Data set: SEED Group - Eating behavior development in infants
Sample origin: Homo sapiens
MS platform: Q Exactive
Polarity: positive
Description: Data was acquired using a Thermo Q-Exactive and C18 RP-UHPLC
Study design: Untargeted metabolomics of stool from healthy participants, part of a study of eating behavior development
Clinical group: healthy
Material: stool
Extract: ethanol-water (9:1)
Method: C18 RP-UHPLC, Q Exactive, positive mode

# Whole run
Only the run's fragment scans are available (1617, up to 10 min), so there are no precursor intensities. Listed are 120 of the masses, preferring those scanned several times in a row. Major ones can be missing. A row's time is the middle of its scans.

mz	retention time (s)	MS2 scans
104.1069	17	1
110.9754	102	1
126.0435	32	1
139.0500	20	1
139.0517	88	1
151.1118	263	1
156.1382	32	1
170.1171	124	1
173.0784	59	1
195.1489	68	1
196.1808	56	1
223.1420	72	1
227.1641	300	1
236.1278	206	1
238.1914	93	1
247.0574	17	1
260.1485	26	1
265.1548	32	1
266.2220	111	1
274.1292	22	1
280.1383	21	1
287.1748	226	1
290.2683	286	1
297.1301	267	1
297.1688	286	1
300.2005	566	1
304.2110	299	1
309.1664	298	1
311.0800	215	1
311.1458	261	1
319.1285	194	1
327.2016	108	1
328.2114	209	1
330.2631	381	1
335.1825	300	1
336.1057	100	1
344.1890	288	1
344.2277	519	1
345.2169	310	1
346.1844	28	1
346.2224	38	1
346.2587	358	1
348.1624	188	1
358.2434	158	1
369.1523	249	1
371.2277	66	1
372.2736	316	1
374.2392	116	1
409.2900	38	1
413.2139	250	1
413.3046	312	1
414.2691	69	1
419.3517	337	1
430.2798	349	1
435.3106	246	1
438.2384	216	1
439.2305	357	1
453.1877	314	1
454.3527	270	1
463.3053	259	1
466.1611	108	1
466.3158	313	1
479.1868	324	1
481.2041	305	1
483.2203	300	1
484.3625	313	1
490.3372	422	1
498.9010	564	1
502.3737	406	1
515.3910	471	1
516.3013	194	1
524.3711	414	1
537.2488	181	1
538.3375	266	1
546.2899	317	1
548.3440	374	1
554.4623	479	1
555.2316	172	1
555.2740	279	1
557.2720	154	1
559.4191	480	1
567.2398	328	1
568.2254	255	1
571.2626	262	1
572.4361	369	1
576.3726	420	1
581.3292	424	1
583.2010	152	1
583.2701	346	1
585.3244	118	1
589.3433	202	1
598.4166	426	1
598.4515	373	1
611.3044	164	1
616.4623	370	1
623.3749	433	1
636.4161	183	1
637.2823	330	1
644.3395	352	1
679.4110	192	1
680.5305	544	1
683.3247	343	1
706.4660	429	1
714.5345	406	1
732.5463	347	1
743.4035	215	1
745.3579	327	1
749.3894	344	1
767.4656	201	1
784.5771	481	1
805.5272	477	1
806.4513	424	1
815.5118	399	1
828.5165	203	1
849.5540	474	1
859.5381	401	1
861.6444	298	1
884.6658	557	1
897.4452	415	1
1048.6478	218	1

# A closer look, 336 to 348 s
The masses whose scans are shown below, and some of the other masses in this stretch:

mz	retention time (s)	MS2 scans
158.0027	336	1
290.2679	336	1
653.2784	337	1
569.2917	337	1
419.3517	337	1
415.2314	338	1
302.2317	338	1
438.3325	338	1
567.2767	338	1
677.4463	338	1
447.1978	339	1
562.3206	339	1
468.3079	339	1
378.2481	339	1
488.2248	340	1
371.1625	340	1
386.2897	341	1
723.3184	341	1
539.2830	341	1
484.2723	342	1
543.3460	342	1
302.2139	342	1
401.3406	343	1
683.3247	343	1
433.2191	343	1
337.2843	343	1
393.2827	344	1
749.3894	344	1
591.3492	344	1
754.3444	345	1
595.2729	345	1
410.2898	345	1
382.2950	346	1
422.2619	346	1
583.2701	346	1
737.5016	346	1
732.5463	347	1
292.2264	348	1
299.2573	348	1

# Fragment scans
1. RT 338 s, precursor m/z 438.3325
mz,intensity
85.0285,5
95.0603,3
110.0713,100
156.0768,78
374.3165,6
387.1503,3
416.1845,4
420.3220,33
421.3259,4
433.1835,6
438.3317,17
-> Ion C24H44N3O4+, likely [M+H]+ of C24H43N3O4; structure open.
Assigned peaks: 85.0285: C4H5O2+ | 110.0713: C5H8N3+ | 156.0768: C6H10N3O2+ | 374.3165: C23H40N3O+ loss of CH2O2 + H2O | 420.3220: C24H42N3O3+ loss of H2O | 438.3317: precursor

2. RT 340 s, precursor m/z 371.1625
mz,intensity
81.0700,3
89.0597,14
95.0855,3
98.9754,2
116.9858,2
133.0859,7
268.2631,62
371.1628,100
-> Fragments with one fitting formula: 89.0597 C4H9O2+.

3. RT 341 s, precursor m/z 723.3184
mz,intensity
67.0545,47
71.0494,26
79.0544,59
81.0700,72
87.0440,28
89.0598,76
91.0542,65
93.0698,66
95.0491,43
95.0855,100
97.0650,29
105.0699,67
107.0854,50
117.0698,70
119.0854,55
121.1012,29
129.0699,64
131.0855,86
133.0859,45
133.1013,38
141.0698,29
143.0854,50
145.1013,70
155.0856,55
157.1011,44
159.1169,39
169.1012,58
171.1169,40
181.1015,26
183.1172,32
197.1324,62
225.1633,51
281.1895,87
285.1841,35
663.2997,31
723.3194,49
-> Ion C34H52NaO15+, likely [M+Na]+ of C34H52O15; structure open. This ion alone may not settle the call.
Assigned peaks: 67.0545: C5H7+ | 71.0494: C4H7O+ | 79.0544: C6H7+ | 81.0700: C6H9+ | 87.0440: C4H7O2+ | 89.0598: C4H9O2+ | 91.0542: C7H7+ | 93.0698: C7H9+ | 95.0491: C6H7O+ | 95.0855: C7H11+ | 97.0650: C6H9O+ | 105.0699: C8H9+ | 107.0854: C8H11+ | 117.0698: C9H9+ | 119.0854: C9H11+ | 121.1012: C9H13+ | 129.0699: C10H9+ | 131.0855: C10H11+ | 141.0698: C11H9+ | 143.0854: C11H11+ | 145.1013: C11H13+ | 155.0856: C12H11+ | 157.1011: C12H13+ | 159.1169: C12H15+ | 169.1012: C13H13+ | 171.1169: C13H15+ | 181.1015: C14H13+ | 183.1172: C14H15+ | 197.1324: C15H17+ | 225.1633: C17H21+ | 281.1895: C20H25O+ | 285.1841: C19H25O2+ | 663.2997: C32H48NaO13+ loss of C2H4O2 | 723.3194: precursor

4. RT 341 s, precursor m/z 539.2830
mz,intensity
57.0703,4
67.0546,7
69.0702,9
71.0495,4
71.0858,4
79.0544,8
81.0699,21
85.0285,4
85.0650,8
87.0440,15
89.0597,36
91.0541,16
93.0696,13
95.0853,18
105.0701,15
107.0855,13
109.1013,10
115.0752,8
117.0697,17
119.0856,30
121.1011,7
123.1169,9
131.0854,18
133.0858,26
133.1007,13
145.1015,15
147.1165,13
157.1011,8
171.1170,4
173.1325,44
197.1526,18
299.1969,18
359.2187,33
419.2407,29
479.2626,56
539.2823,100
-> Ion C26H44NaO10+, likely [M+Na]+ of C26H44O10; structure open.
Assigned peaks: 57.0703: C4H9+ | 67.0546: C5H7+ | 69.0702: C5H9+ | 71.0495: C4H7O+ | 71.0858: C5H11+ | 79.0544: C6H7+ | 81.0699: C6H9+ | 85.0285: C4H5O2+ | 85.0650: C5H9O+ | 87.0440: C4H7O2+ | 89.0597: C4H9O2+ | 91.0541: C7H7+ | 93.0696: C7H9+ | 95.0853: C7H11+ | 105.0701: C8H9+ | 107.0855: C8H11+ | 109.1013: C8H13+ | 115.0752: C6H11O2+ | 117.0697: C9H9+ | 119.0856: C9H11+ | 121.1011: C9H13+ | 123.1169: C9H15+ | 131.0854: C10H11+ | 145.1015: C11H13+ | 147.1165: C11H15+ | 157.1011: C12H13+ | 171.1170: C13H15+ | 173.1325: C13H17+ | 299.1969: C18H28NaO2+ | 359.2187: C20H32NaO4+ loss of C6H12O6 | 479.2626: C24H40NaO8+ loss of C2H4O2 | 539.2823: precursor

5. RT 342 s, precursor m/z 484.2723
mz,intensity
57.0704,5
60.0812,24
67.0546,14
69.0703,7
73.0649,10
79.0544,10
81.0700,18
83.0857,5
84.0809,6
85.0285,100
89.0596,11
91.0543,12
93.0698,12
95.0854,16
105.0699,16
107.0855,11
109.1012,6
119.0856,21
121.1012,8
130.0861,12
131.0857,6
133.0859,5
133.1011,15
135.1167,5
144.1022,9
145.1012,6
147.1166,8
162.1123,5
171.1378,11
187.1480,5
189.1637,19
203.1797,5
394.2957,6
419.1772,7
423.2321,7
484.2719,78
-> Formula candidates: C25H42NO6S+, score 0.83. Assuming C25H42NO6S+: assigned ions: 394.2957 C23H40NO4+, 203.1797 C15H23+, 189.1637 C14H21+, 187.1480 C14H19+, 171.1378 C10H19O2+, 162.1123 C7H16NO3+, 147.1166 C11H15+, 145.1012 C11H13+, 144.1022 C7H14NO2+, 135.1167 C10H15+, 131.0857 C10H11+, 130.0861 C6H12NO2+, 121.1012 C9H13+, 119.0856 C9H11+, 109.1012 C8H13+, 107.0855 C8H11+, 105.0699 C8H9+, 95.0854 C7H11+, 93.0698 C7H9+, 91.0543 C7H7+, 85.0285 C4H5O2+, 84.0809 C5H10N+, 83.0857 C6H11+, 81.0700 C6H9+, 79.0544 C6H7+, 73.0649 C4H9O+, 69.0703 C5H9+, 67.0546 C5H7+, 60.0812 C3H10N+, 57.0704 C4H9+.

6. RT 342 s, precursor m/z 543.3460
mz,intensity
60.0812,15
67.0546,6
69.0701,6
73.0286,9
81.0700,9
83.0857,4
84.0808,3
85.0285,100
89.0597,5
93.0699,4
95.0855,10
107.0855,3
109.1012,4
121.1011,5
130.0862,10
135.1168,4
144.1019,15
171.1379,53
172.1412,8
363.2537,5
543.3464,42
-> Formula candidates: C28H51N2O6S+, score 0.54. Assuming C28H51N2O6S+: fragments: 363.2537 C22H35O4+, 171.1379 C10H19O2+, 144.1019 C7H14NO2+, 130.0862 C6H12NO2+, 121.1011 C9H13+, 109.1012 C8H13+, 95.0855 C7H11+, 85.0285 C4H5O2+, 83.0857 C6H11+, 81.0700 C6H9+, 73.0286 C3H5O2+, 69.0701 C5H9+, 67.0546 C5H7+, 60.0812 C3H10N+.

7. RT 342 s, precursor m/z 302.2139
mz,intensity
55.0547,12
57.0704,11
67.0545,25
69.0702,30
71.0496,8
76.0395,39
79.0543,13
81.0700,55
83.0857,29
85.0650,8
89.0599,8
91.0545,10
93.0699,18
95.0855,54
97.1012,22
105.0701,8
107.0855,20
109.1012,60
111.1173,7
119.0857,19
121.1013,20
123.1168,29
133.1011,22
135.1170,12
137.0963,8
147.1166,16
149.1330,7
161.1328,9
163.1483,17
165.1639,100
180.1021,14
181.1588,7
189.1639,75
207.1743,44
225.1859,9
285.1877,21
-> Tentative composition C16H32NO2S+.
Assigned peaks: 55.0547: C4H7+ | 57.0704: C4H9+ | 67.0545: C5H7+ | 69.0702: C5H9+ | 71.0496: C4H7O+ | 76.0395: C2H6NO2+ | 79.0543: C6H7+ | 81.0700: C6H9+ | 83.0857: C6H11+ | 85.0650: C5H9O+ | 91.0545: C7H7+ | 93.0699: C7H9+ | 95.0855: C7H11+ | 97.1012: C7H13+ | 105.0701: C8H9+ | 107.0855: C8H11+ | 109.1012: C8H13+ loss of C8H19NO2S | 111.1173: C8H15+ loss of C8H17NO2S | 119.0857: C9H11+ | 121.1013: C9H13+ | 123.1168: C9H15+ loss of C7H17NO2S | 135.1170: C10H15+ | 137.0963: C9H13O+ | 147.1166: C11H15+ | 149.1330: C11H17+ | 161.1328: C12H17+ | 163.1483: C12H19+ | 165.1639: C12H21+ loss of C4H11NO2S | 181.1588: C12H21O+ loss of C4H11NOS | 189.1639: C14H21+ | 207.1743: C14H23O+ | 225.1859: C14H25O2+ loss of C2H7NS | 285.1877: C16H29O2S+ loss of NH3

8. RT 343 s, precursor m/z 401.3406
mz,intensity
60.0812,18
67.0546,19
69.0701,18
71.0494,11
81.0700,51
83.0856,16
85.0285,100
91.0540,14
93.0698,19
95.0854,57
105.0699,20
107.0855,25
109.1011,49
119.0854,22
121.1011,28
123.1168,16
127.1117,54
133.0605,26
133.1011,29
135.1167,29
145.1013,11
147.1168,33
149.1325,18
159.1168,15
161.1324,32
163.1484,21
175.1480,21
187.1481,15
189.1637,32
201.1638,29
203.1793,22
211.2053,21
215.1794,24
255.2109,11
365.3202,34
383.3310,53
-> Ion C27H45O2+, likely [M+H]+ of C27H44O2; structure open. Class: Steroids and steroid derivatives.
Assigned peaks: 67.0546: C5H7+ | 69.0701: C5H9+ | 71.0494: C4H7O+ | 81.0700: C6H9+ | 83.0856: C6H11+ | 85.0285: C4H5O2+ | 91.0540: C7H7+ | 93.0698: C7H9+ | 95.0854: C7H11+ | 105.0699: C8H9+ | 107.0855: C8H11+ | 109.1011: C8H13+ | 119.0854: C9H11+ | 121.1011: C9H13+ | 123.1168: C9H15+ | 127.1117: C8H15O+ | 135.1167: C10H15+ | 145.1013: C11H13+ | 147.1168: C11H15+ | 149.1325: C11H17+ | 159.1168: C12H15+ | 161.1324: C12H17+ | 163.1484: C12H19+ | 175.1480: C13H19+ | 187.1481: C14H19+ | 189.1637: C14H21+ | 201.1638: C15H21+ | 203.1793: C15H23+ loss of C12H22O2 | 211.2053: C14H27O+ loss of C13H18O | 215.1794: C16H23+ loss of C11H22O2 | 255.2109: C19H27+ loss of C8H18O2 | 365.3202: C27H41+ loss of 2 H2O | 383.3310: C27H43O+ loss of H2O

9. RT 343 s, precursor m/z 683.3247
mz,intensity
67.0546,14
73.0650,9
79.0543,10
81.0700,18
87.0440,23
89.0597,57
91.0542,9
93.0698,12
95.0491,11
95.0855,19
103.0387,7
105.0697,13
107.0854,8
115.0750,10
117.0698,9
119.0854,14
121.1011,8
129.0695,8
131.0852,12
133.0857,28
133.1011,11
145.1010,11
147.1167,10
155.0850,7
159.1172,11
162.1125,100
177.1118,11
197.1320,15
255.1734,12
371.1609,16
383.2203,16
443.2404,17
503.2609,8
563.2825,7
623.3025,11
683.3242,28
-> Tentative composition C30H47N6O12+. This spectrum alone may not be enough to confirm it.
Assigned peaks: 67.0546: C5H7+ | 73.0650: C4H9O+ | 79.0543: C6H7+ | 81.0700: C6H9+ | 87.0440: C4H7O2+ | 89.0597: C4H9O2+ | 91.0542: C7H7+ | 93.0698: C7H9+ | 95.0491: C6H7O+ | 95.0855: C7H11+ | 103.0387: C4H7O3+ | 105.0697: C8H9+ | 107.0854: C8H11+ | 115.0750: C6H11O2+ | 117.0698: C9H9+ | 119.0854: C9H11+ | 121.1011: C9H13+ | 129.0695: C10H9+ | 131.0852: C10H11+ | 145.1010: C11H13+ | 147.1167: C11H15+ | 155.0850: C12H11+ | 159.1172: C12H15+ | 162.1125: C7H16NO3+ | 177.1118: C8H17O4+ | 197.1320: C15H17+ | 255.1734: C18H23O+ | 503.2609: C24H35N6O6+ loss of C6H12O6 | 623.3025: C28H43N6O10+ loss of C2H4O2 | 683.3242: precursor

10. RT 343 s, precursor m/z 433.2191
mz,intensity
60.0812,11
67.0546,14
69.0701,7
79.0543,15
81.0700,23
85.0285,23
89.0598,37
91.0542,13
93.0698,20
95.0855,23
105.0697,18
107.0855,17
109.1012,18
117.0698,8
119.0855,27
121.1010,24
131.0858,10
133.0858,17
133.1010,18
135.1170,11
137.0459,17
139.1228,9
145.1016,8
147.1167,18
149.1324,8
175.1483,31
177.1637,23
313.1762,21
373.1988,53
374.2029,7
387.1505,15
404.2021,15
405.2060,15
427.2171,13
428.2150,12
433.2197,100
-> Ion C22H34NaO7+, likely [M+Na]+ of C22H34O7; structure open.
Assigned peaks: 67.0546: C5H7+ | 69.0701: C5H9+ | 79.0543: C6H7+ | 81.0700: C6H9+ | 85.0285: C4H5O2+ | 89.0598: C4H9O2+ | 91.0542: C7H7+ | 93.0698: C7H9+ | 95.0855: C7H11+ | 105.0697: C8H9+ | 107.0855: C8H11+ | 109.1012: C8H13+ | 117.0698: C9H9+ | 119.0855: C9H11+ | 121.1010: C9H13+ | 131.0858: C10H11+ | 135.1170: C10H15+ | 145.1016: C11H13+ | 147.1167: C11H15+ | 149.1324: C11H17+ | 175.1483: C13H19+ | 177.1637: C13H21+ | 313.1762: C18H26NaO3+ loss of C4H8O4 | 373.1988: C20H30NaO5+ loss of C2H4O2 | 433.2197: precursor

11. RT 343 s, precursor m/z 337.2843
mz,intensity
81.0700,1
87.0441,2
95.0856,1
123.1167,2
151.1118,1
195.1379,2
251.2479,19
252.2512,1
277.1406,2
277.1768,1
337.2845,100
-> Tentative composition C20H37N2O2+.
Assigned peaks: 81.0700: C6H9+ | 87.0441: C4H7O2+ | 123.1167: C9H15+ | 195.1379: C12H19O2+ loss of C8H18N2 | 251.2479: C16H31N2+ loss of C4H6O2 | 337.2845: precursor

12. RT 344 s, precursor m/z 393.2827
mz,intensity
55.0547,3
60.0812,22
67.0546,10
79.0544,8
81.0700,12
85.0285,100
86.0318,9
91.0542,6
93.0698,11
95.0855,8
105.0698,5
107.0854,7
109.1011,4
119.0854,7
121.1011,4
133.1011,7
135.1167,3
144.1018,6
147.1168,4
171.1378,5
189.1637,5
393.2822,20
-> Tentative composition C20H41O7+. A better scan would help confirm this.
Chance of each structure for C20H40O7 [M+H]+: CCCCCCCCCC(=O)OCCOCCOCCOCCOCCO: 35% | none of these: 65%
Assigned peaks: 67.0546: C5H7+ | 79.0544: C6H7+ | 81.0700: C6H9+ | 85.0285: C4H5O2+ | 91.0542: C7H7+ | 93.0698: C7H9+ | 95.0855: C7H11+ | 105.0698: C8H9+ | 107.0854: C8H11+ | 119.0854: C9H11+ | 121.1011: C9H13+ | 147.1168: C11H15+ | 171.1378: C10H19O2+ | 189.1637: C14H21+ | 393.2822: precursor

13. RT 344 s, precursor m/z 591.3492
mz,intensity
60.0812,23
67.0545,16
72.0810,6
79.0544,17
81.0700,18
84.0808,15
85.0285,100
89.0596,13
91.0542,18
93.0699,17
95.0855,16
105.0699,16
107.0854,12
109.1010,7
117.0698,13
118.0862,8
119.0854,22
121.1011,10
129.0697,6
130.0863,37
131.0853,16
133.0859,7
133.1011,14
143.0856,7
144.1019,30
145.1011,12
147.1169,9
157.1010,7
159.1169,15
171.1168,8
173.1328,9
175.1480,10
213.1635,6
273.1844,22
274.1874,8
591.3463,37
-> Tentative composition C28H51N2O11+. This ion alone may not settle the call.
Assigned peaks: 60.0812: C3H10N+ | 67.0545: C5H7+ | 72.0810: C4H10N+ | 79.0544: C6H7+ | 81.0700: C6H9+ | 84.0808: C5H10N+ | 85.0285: C4H5O2+ | 89.0596: C4H9O2+ | 91.0542: C7H7+ | 93.0699: C7H9+ | 95.0855: C7H11+ | 105.0699: C8H9+ | 107.0854: C8H11+ | 109.1010: C8H13+ | 117.0698: C9H9+ | 118.0862: C5H12NO2+ | 119.0854: C9H11+ | 121.1011: C9H13+ | 129.0697: C10H9+ | 130.0863: C6H12NO2+ | 131.0853: C10H11+ | 143.0856: C11H11+ | 144.1019: C7H14NO2+ | 145.1011: C11H13+ | 147.1169: C11H15+ | 157.1010: C12H13+ | 159.1169: C12H15+ | 171.1168: C13H15+ | 173.1328: C13H17+ | 175.1480: C13H19+ | 213.1635: C16H21+ | 273.1844: C18H25O2+ | 591.3463: precursor

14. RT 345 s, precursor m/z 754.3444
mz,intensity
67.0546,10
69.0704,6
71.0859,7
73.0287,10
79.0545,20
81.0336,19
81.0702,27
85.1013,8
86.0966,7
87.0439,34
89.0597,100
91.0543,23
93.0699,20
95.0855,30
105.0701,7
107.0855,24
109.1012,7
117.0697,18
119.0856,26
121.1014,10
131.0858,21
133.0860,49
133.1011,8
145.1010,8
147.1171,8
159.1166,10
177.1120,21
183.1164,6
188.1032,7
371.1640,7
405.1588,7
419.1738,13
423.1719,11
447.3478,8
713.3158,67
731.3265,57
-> Fragments with one fitting formula: 159.1166 C12H15+, 147.1171 C11H15+, 145.1010 C11H13+, 131.0858 C10H11+, 121.1014 C9H13+, 119.0856 C9H11+, 117.0697 C9H9+, 109.1012 C8H13+, 107.0855 C8H11+, 105.0701 C8H9+, 95.0855 C7H11+, 93.0699 C7H9+, 91.0543 C7H7+, 89.0597 C4H9O2+, 87.0439 C4H7O2+, 86.0966 C5H12N+, 85.1013 C6H13+, 81.0702 C6H9+, 81.0336 C5H5O+, 79.0545 C6H7+, 73.0287 C3H5O2+, 71.0859 C5H11+, 69.0704 C5H9+, 67.0546 C5H7+.

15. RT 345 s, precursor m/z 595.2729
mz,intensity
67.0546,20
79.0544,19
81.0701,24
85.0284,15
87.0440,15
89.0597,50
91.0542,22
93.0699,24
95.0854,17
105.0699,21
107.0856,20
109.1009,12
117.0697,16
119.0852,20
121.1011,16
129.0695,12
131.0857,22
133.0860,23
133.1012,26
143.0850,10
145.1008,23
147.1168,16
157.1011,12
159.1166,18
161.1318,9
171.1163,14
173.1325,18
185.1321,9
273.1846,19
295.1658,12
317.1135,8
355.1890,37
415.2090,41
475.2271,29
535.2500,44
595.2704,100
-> Neutral losses: C6H12O6 to 415.2090. Fragments with one fitting formula: 173.1325 C13H17+, 171.1163 C13H15+, 161.1318 C12H17+, 159.1166 C12H15+, 157.1011 C12H13+, 147.1168 C11H15+, 145.1008 C11H13+, 143.0850 C11H11+, 131.0857 C10H11+, 129.0695 C10H9+, 121.1011 C9H13+, 119.0852 C9H11+, 117.0697 C9H9+, 109.1009 C8H13+, 107.0856 C8H11+, 105.0699 C8H9+, 95.0854 C7H11+, 93.0699 C7H9+, 91.0542 C7H7+, 89.0597 C4H9O2+, 87.0440 C4H7O2+, 85.0284 C4H5O2+, 81.0701 C6H9+, 79.0544 C6H7+, 67.0546 C5H7+.

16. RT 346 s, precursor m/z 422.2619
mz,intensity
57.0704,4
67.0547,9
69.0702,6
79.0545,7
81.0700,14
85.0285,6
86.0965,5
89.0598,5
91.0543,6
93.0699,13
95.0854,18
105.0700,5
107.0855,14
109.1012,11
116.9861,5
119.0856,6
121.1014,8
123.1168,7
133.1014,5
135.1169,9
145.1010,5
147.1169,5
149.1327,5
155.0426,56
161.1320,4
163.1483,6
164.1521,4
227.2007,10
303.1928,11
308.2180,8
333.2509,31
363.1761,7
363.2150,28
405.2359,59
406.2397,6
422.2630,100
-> Tentatively CCCCCCCCCCCCCC(=O)NCC(=O)NC(CC(N)=O)C(=O)O or a related isomer (C20H37N3O5, [M+Na]+). Class: Carboxylic acids and derivatives.
Chance of each structure for C20H37N3O5 [M+Na]+: CCCCCCCCCCCCCC(=O)NCC(=O)NC(CC(N)=O)C(=O)O: 12% | none of these: 88%
Assigned peaks: 57.0704: C4H9+ | 67.0547: C5H7+ | 69.0702: C5H9+ | 79.0545: C6H7+ | 81.0700: C6H9+ | 85.0285: C4H5O2+ | 86.0965: C5H12N+ | 91.0543: C7H7+ | 93.0699: C7H9+ | 95.0854: C7H11+ | 105.0700: C8H9+ | 107.0855: C8H11+ | 109.1012: C8H13+ | 119.0856: C9H11+ | 121.1014: C9H13+ | 123.1168: C9H15+ | 135.1169: C10H15+ | 145.1010: C11H13+ | 147.1169: C11H15+ | 149.1327: C11H17+ | 155.0426: C4H8N2NaO3+ | 161.1320: C12H17+ | 163.1483: C12H19+ | 227.2007: C14H27O2+ loss of C6H10N3NaO3 | 333.2509: C18H34N2NaO2+ loss of C2H3NO3 | 363.2150: C19H32NaO5+ loss of CH5N3 | 405.2359: C20H34N2NaO5+ loss of NH3 | 422.2630: precursor

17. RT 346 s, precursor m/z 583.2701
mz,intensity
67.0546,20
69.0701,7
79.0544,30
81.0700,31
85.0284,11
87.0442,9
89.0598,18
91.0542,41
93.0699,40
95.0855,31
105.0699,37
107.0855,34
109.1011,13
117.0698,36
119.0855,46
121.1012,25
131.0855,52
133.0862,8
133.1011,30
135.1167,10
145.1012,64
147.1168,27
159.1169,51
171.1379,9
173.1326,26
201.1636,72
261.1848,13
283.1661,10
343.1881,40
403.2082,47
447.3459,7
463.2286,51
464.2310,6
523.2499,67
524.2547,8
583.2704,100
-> Ion C27H44NaO12+, likely [M+Na]+ of C27H44O12; structure open. This ion alone may not settle the call.
Assigned peaks: 67.0546: C5H7+ | 69.0701: C5H9+ | 79.0544: C6H7+ | 81.0700: C6H9+ | 85.0284: C4H5O2+ | 87.0442: C4H7O2+ | 89.0598: C4H9O2+ | 91.0542: C7H7+ | 93.0699: C7H9+ | 95.0855: C7H11+ | 105.0699: C8H9+ | 107.0855: C8H11+ | 109.1011: C8H13+ | 117.0698: C9H9+ | 119.0855: C9H11+ | 121.1012: C9H13+ | 131.0855: C10H11+ | 135.1167: C10H15+ | 145.1012: C11H13+ | 147.1168: C11H15+ | 159.1169: C12H15+ | 171.1379: C10H19O2+ | 173.1326: C13H17+ | 201.1636: C15H21+ | 261.1848: C17H25O2+ | 283.1661: C17H24NaO2+ | 343.1881: C19H28NaO4+ | 403.2082: C21H32NaO6+ loss of C6H12O6 | 463.2286: C23H36NaO8+ loss of C4H8O4 | 523.2499: C25H40NaO10+ loss of C2H4O2 | 583.2704: precursor

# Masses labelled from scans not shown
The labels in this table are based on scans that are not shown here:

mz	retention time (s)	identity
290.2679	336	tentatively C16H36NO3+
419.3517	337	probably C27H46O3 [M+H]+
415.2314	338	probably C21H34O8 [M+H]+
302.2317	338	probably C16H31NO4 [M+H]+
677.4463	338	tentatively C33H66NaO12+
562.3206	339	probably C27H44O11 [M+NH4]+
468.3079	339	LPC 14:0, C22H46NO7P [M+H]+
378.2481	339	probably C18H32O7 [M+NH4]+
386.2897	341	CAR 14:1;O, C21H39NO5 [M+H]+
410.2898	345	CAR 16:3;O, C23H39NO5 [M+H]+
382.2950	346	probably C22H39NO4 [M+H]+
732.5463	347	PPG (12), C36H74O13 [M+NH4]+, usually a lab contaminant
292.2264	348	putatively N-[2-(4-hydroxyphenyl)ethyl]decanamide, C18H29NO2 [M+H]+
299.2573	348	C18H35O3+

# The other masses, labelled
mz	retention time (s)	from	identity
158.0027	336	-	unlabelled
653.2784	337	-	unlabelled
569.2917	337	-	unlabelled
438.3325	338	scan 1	probably C24H43N3O4 [M+H]+
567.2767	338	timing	probably [M+Na]+ of the molecule that gives 562.3206 (C27H44O11)
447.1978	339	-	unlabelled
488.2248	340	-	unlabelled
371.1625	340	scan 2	unlabelled
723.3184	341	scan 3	probably C34H52O15 [M+Na]+
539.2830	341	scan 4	probably C26H44O10 [M+Na]+
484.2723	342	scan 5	unlabelled
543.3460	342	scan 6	unlabelled
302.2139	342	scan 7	tentatively C16H32NO2S+
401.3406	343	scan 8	probably C27H44O2 [M+H]+
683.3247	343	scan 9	tentatively C30H47N6O12+
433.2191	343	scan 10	probably C22H34O7 [M+Na]+
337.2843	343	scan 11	tentatively C20H37N2O2+
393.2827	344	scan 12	tentatively C20H41O7+
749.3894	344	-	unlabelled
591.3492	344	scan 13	tentatively C28H51N2O11+
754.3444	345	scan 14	unlabelled
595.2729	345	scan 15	unlabelled
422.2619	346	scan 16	tentatively CCCCCCCCCCCCCC(=O)NCC(=O)NC(CC(N)=O)C(=O)O or an isomer, C20H37N3O5 [M+Na]+
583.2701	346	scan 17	probably C27H44O12 [M+Na]+
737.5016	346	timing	probably [M+Na]+ of the molecule that gives 732.5463 (PPG (12)), usually a lab contaminant

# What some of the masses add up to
- At 339 s, 2 masses probably come from one molecule, C27H44O11: 562.3206 [M+NH4]+ and 567.2767 [M+Na]+.
- At 347 s, 2 masses probably come from one molecule, PPG (12) (C36H74O13), usually a lab contaminant: 732.5463 [M+NH4]+ and 737.5016 [M+Na]+.